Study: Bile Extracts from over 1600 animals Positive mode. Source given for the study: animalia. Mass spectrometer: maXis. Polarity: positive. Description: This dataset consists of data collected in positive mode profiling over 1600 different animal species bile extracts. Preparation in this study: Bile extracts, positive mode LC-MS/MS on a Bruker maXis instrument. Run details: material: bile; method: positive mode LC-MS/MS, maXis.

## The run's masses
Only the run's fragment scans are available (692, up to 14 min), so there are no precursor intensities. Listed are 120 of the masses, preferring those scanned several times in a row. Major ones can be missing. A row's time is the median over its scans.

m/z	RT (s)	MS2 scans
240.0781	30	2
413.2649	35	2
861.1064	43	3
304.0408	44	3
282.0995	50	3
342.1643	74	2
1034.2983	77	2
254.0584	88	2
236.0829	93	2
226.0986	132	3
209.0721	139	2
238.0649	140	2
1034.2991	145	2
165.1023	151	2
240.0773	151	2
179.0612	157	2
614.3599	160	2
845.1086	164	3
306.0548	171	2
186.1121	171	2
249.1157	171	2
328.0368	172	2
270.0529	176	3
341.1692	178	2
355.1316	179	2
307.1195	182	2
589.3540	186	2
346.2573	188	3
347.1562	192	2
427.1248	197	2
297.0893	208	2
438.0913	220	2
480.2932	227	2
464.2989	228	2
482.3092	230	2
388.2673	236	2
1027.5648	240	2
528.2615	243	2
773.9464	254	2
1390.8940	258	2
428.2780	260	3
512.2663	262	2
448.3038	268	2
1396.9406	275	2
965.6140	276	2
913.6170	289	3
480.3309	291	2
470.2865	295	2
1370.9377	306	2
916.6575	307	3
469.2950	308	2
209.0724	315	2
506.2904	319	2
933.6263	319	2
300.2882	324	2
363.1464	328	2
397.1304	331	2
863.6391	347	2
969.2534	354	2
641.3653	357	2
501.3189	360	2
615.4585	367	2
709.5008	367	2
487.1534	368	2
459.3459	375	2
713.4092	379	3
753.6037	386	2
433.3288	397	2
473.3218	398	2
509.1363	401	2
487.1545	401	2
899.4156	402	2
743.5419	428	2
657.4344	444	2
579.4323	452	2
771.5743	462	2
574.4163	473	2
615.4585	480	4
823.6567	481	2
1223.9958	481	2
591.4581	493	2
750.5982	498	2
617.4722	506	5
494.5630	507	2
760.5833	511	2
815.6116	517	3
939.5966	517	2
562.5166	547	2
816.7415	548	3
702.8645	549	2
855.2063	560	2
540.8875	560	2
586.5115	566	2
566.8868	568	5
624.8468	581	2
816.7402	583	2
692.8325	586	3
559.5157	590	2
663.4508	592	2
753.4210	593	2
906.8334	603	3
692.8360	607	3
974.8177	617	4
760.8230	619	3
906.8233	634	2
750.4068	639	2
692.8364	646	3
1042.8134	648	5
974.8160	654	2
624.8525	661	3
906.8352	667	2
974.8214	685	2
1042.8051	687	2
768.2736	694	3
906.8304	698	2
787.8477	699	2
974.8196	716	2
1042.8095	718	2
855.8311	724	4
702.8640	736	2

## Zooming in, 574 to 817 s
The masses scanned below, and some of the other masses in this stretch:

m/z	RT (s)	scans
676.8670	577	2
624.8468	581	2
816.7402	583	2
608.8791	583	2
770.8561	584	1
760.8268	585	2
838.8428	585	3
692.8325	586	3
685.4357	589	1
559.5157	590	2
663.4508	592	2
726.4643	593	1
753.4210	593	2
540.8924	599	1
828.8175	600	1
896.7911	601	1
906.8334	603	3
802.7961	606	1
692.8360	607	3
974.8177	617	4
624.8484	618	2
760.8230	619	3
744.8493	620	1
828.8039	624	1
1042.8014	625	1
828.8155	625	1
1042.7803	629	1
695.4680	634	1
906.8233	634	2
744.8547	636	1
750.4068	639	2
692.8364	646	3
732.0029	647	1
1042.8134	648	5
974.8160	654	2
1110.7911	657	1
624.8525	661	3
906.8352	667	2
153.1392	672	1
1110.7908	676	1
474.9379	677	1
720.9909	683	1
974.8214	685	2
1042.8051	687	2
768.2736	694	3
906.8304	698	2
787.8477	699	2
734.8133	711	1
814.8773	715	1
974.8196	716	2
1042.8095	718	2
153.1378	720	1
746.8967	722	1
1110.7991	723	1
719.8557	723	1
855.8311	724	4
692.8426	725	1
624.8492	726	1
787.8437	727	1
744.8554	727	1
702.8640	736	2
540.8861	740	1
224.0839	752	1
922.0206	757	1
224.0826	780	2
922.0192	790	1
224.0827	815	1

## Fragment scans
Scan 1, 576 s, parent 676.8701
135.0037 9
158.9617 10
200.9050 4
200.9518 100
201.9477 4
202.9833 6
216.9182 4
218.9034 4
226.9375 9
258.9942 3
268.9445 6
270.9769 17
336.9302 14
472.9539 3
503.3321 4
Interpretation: Reads as inorganic or metal-containing ion. Estimated probability 0.80.

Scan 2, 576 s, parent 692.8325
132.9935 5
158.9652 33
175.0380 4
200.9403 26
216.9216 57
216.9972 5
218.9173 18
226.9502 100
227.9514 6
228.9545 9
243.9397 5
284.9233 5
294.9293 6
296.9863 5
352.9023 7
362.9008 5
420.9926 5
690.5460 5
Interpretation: Reads as inorganic or metal-containing ion. Estimated probability 0.80.

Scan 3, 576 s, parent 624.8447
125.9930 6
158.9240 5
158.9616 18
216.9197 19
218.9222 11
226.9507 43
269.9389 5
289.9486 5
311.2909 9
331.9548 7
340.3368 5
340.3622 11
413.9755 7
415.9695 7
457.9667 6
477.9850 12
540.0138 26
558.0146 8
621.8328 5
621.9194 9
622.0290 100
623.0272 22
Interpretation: Reads as inorganic or metal-containing ion. A better scan would help confirm this. Estimated probability 0.70.

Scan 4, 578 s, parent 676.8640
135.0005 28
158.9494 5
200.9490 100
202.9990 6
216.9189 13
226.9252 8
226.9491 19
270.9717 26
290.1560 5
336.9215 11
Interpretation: Reads as inorganic or metal-containing ion. Estimated probability 0.80.

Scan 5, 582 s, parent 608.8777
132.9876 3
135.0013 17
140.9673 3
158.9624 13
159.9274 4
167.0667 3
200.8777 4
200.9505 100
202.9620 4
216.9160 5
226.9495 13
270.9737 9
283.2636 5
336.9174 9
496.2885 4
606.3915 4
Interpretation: Reads as inorganic or metal-containing ion. Estimated probability 0.80.

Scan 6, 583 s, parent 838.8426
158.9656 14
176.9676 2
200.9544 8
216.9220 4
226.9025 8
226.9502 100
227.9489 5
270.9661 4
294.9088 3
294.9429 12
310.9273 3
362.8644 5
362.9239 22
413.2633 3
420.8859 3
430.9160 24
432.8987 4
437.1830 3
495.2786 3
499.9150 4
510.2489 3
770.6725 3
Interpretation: Reads as salt cluster ion. Estimated probability 0.89.

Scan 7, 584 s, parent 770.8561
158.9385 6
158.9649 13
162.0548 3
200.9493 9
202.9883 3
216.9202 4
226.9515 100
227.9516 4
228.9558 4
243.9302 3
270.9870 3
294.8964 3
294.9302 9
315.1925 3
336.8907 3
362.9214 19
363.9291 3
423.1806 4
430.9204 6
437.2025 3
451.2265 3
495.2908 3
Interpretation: Reads as salt cluster ion. Estimated probability 0.90.

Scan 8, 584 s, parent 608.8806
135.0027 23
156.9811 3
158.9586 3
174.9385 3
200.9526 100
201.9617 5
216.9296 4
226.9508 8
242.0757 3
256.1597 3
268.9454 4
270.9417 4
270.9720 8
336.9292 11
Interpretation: Reads as inorganic or metal-containing ion. Estimated probability 0.80.

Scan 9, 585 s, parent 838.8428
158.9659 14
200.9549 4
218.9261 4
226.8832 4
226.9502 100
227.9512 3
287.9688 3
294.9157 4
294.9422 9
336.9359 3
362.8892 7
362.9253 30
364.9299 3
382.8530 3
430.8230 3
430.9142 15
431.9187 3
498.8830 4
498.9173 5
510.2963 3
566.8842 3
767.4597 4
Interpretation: Reads as salt cluster ion. Estimated probability 0.89.

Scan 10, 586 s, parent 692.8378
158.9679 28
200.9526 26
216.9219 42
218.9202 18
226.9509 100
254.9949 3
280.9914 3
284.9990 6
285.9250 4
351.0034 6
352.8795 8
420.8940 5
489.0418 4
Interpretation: Reads as inorganic or metal-containing ion. Estimated probability 0.80.

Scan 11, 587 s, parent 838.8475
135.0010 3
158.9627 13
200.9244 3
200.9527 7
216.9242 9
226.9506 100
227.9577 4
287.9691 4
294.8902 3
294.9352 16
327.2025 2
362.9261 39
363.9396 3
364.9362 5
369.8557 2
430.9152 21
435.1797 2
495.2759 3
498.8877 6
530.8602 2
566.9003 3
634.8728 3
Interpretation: Reads as salt cluster ion (C12H8O20F6Na11+). Estimated probability 0.89.

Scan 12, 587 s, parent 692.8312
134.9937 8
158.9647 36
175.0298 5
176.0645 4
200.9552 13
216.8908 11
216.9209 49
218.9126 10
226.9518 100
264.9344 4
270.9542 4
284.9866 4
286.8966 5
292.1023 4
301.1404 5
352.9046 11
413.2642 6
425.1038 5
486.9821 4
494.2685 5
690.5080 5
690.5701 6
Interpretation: Reads as inorganic or metal-containing ion. Estimated probability 0.80.

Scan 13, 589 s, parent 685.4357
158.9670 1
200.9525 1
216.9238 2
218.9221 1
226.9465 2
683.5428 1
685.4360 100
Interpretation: Ion formula C42H63NaO4P+; adduct and structure open. Another ion of the same compound would help confirm this.

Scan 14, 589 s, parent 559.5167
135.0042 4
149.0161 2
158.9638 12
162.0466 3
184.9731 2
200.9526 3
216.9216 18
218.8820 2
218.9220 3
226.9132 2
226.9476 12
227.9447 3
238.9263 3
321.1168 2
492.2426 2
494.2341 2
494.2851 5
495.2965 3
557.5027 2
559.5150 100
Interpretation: Reads as inorganic or metal-containing ion. A better scan would help confirm this. Estimated probability 0.73.

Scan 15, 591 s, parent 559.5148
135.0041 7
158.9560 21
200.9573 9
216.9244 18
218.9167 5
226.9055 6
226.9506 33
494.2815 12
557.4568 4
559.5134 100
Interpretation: Reads as inorganic or metal-containing ion. A better scan would help confirm this. Estimated probability 0.77.

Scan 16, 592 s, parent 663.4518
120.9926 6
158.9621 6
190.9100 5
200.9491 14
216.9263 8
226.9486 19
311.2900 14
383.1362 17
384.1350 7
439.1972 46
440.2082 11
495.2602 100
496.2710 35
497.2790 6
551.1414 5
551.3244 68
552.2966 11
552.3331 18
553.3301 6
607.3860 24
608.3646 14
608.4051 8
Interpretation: [M+H]+ of C42H63O4P, probably Tris(2,4-di-tert-butylphenyl)phosphate, CC(C)(C)c1ccc(OP(=O)(Oc2ccc(C(C)(C)C)cc2C(C)(C)C)Oc2ccc(C(C)(C)C)cc2C(C)(C)C)c(C(C)(C)C)c1. Estimated probability 0.80.
Ranked candidates for C42H63O4P [M+H]+:
0.80 Tris(2,4-di-tert-butylphenyl)phosphate, CC(C)(C)c1ccc(OP(=O)(Oc2ccc(C(C)(C)C)cc2C(C)(C)C)Oc2ccc(C(C)(C)C)cc2C(C)(C)C)c(C(C)(C)C)c1
0.20 something else
Peaks:
383.1362 C22H24O4P+
439.1972 C26H32O4P+
495.2602 C30H40O4P+ loss of C12H24
497.2790 C30H42O4P+ loss of C12H22
551.3244 C34H48O4P+ loss of C8H16
607.3860 C38H56O4P+ loss of C4H8

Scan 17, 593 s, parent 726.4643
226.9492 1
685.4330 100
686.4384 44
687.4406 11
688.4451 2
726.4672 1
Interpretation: Tentative formulas, best first: C35H68NO14+, score 0.11. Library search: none.

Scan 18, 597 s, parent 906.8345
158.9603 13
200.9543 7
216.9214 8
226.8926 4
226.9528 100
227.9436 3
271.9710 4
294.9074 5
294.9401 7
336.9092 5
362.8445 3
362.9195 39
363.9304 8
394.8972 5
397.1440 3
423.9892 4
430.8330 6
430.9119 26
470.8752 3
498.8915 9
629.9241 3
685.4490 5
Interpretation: Reads as salt cluster ion (C13H13O26Na14+). A better scan would help confirm this. Estimated probability 0.80.

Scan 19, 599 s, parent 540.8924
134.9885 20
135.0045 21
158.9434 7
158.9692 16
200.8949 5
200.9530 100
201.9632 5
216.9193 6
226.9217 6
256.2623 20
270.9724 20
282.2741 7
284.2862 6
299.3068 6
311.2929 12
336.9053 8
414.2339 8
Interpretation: Reads as inorganic or metal-containing ion. A better scan would help confirm this. Estimated probability 0.75.

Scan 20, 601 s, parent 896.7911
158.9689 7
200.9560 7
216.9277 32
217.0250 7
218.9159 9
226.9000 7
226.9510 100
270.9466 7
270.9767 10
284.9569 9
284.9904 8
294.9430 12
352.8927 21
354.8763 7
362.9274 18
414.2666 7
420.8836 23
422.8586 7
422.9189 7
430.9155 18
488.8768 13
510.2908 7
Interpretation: Reads as salt cluster ion (C12H12O24ClNa14+). Estimated probability 0.66.

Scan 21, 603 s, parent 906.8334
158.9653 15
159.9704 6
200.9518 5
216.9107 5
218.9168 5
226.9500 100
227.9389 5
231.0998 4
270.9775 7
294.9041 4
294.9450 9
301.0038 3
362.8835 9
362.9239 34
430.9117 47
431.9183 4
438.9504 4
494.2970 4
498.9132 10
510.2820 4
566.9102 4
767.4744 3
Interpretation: Reads as salt cluster ion (C13H13O26Na14+). A better scan would help confirm this. Estimated probability 0.77.

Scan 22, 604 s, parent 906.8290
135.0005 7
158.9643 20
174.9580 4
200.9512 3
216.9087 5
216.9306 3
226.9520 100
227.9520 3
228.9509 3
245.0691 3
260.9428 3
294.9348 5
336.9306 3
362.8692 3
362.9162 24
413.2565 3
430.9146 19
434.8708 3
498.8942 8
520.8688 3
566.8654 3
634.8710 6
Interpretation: Reads as salt cluster ion. A better scan would help confirm this. Estimated probability 0.88.

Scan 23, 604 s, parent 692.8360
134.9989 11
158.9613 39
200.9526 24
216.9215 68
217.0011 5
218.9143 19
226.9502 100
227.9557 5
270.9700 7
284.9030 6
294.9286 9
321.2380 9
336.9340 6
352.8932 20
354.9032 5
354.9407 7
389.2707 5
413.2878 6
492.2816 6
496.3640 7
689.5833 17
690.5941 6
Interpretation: Reads as inorganic or metal-containing ion. Estimated probability 0.80.

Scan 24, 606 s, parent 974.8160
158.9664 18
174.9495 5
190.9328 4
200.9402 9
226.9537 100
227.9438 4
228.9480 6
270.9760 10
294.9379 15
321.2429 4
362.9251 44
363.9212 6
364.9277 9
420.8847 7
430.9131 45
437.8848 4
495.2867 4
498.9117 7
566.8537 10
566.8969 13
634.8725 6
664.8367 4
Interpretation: Tentative composition C63H108NO6+. A better scan would help confirm this. Much of the strong signal is not assigned to this ion.

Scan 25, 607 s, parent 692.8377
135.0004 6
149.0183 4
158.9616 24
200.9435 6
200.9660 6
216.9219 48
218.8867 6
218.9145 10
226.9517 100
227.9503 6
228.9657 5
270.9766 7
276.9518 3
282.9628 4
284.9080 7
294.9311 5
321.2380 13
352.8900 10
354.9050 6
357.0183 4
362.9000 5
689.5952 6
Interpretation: Reads as inorganic or metal-containing ion. Estimated probability 0.80.

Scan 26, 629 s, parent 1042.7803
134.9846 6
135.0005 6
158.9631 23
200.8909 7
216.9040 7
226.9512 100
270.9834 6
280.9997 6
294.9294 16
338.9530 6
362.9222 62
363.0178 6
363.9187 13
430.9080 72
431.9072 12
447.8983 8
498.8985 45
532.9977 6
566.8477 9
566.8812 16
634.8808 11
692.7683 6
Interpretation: Reads as salt cluster ion (C15H13O28F3Na15+). Estimated probability 0.95.

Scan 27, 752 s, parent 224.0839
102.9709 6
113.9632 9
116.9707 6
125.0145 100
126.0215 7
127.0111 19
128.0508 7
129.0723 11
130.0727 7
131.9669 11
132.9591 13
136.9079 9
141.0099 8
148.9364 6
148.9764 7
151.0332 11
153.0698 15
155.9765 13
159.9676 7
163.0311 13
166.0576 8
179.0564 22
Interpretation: Tentative composition C12H15ClNO+. Much of the strong signal is not assigned to this ion.

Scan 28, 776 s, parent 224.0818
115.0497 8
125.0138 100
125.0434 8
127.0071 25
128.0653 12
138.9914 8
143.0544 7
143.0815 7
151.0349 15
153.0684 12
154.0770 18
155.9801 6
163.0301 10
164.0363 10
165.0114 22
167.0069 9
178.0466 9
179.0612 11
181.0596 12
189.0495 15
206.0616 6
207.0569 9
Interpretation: Ion formula C12H15ClNO+; adduct and structure open. A better scan would help confirm this. Estimated probability 0.93.
Peaks:
125.0138 C7H6Cl+ loss of C5H9NO
163.0301 C10H8Cl+ loss of C2H7NO
165.0114 C9H6ClO+ loss of C3H9N
179.0612 C11H12Cl+ loss of CH3NO
207.0569 C12H12ClO+ loss of NH3

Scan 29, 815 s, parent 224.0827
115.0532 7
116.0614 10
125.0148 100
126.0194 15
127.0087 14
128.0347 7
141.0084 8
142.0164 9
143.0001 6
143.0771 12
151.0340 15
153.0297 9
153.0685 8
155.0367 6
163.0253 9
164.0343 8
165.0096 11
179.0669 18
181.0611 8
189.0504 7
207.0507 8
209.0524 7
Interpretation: Ion formula C12H15ClNO+; adduct and structure open. A better scan would help confirm this. Estimated probability 0.96.
Peaks:
115.0532 C9H7+ loss of C3H8ClNO
125.0148 C7H6Cl+ loss of C5H9NO
141.0084 C7H6ClO+ loss of C5H9N
165.0096 C9H6ClO+ loss of C3H9N

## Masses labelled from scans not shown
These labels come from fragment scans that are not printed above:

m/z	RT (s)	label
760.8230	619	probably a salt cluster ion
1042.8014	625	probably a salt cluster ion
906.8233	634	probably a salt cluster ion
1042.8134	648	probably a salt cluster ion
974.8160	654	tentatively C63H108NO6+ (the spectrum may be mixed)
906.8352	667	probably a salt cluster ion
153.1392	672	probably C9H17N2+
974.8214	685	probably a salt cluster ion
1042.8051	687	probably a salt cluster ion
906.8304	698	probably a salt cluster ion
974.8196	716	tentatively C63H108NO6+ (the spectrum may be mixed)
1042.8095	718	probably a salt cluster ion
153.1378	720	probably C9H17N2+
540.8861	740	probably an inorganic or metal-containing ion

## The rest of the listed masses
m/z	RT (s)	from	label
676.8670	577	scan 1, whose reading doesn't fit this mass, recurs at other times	not assigned (perhaps background, or a peak's tail)
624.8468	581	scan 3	probably an inorganic or metal-containing ion
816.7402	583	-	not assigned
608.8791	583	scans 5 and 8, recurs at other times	probably an inorganic or metal-containing ion (perhaps background, or a peak's tail)
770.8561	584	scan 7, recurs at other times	probably a salt cluster ion (perhaps background, or a peak's tail)
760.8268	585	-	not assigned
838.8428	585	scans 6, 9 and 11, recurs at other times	probably a salt cluster ion (perhaps background, or a peak's tail)
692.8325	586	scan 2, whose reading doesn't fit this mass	not assigned
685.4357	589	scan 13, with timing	probably [M+Na]+ of the molecule that gives 663.4508 (likely Tris(2,4-di-tert-butylphenyl)phosphate), usually a lab contaminant
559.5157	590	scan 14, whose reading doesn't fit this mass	not assigned
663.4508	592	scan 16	likely Tris(2,4-di-tert-butylphenyl)phosphate, C42H63O4P [M+H]+, usually a lab contaminant
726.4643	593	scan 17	not assigned
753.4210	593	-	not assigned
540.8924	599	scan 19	probably an inorganic or metal-containing ion
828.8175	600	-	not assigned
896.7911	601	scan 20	probably a salt cluster ion
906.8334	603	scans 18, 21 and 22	probably a salt cluster ion
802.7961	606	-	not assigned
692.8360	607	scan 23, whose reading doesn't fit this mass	not assigned
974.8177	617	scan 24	tentatively C63H108NO6+ (the spectrum may be mixed)
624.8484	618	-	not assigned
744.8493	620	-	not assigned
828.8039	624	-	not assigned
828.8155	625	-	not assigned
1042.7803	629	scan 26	probably a salt cluster ion
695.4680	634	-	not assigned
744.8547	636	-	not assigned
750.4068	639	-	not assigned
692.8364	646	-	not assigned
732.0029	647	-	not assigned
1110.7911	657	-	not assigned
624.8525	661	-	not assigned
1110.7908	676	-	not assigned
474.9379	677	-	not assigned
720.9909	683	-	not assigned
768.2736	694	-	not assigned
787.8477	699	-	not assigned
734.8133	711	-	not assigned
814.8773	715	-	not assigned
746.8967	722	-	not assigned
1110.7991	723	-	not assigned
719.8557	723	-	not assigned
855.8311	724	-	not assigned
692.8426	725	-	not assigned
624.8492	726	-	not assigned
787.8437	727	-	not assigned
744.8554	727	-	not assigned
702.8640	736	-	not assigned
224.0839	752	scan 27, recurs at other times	tentatively C12H15ClNO+ (the spectrum may be mixed) (perhaps background, or a peak's tail)
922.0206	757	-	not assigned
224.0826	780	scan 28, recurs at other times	probably C12H15ClNO+ (perhaps background, or a peak's tail)
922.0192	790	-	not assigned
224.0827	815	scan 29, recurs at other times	probably C12H15ClNO+ (perhaps background, or a peak's tail)

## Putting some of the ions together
- At 592 s, 2 masses probably come from one molecule, likely Tris(2,4-di-tert-butylphenyl)phosphate (C42H63O4P), usually a lab contaminant: 663.4508 [M+H]+ and 685.4357 [M+Na]+.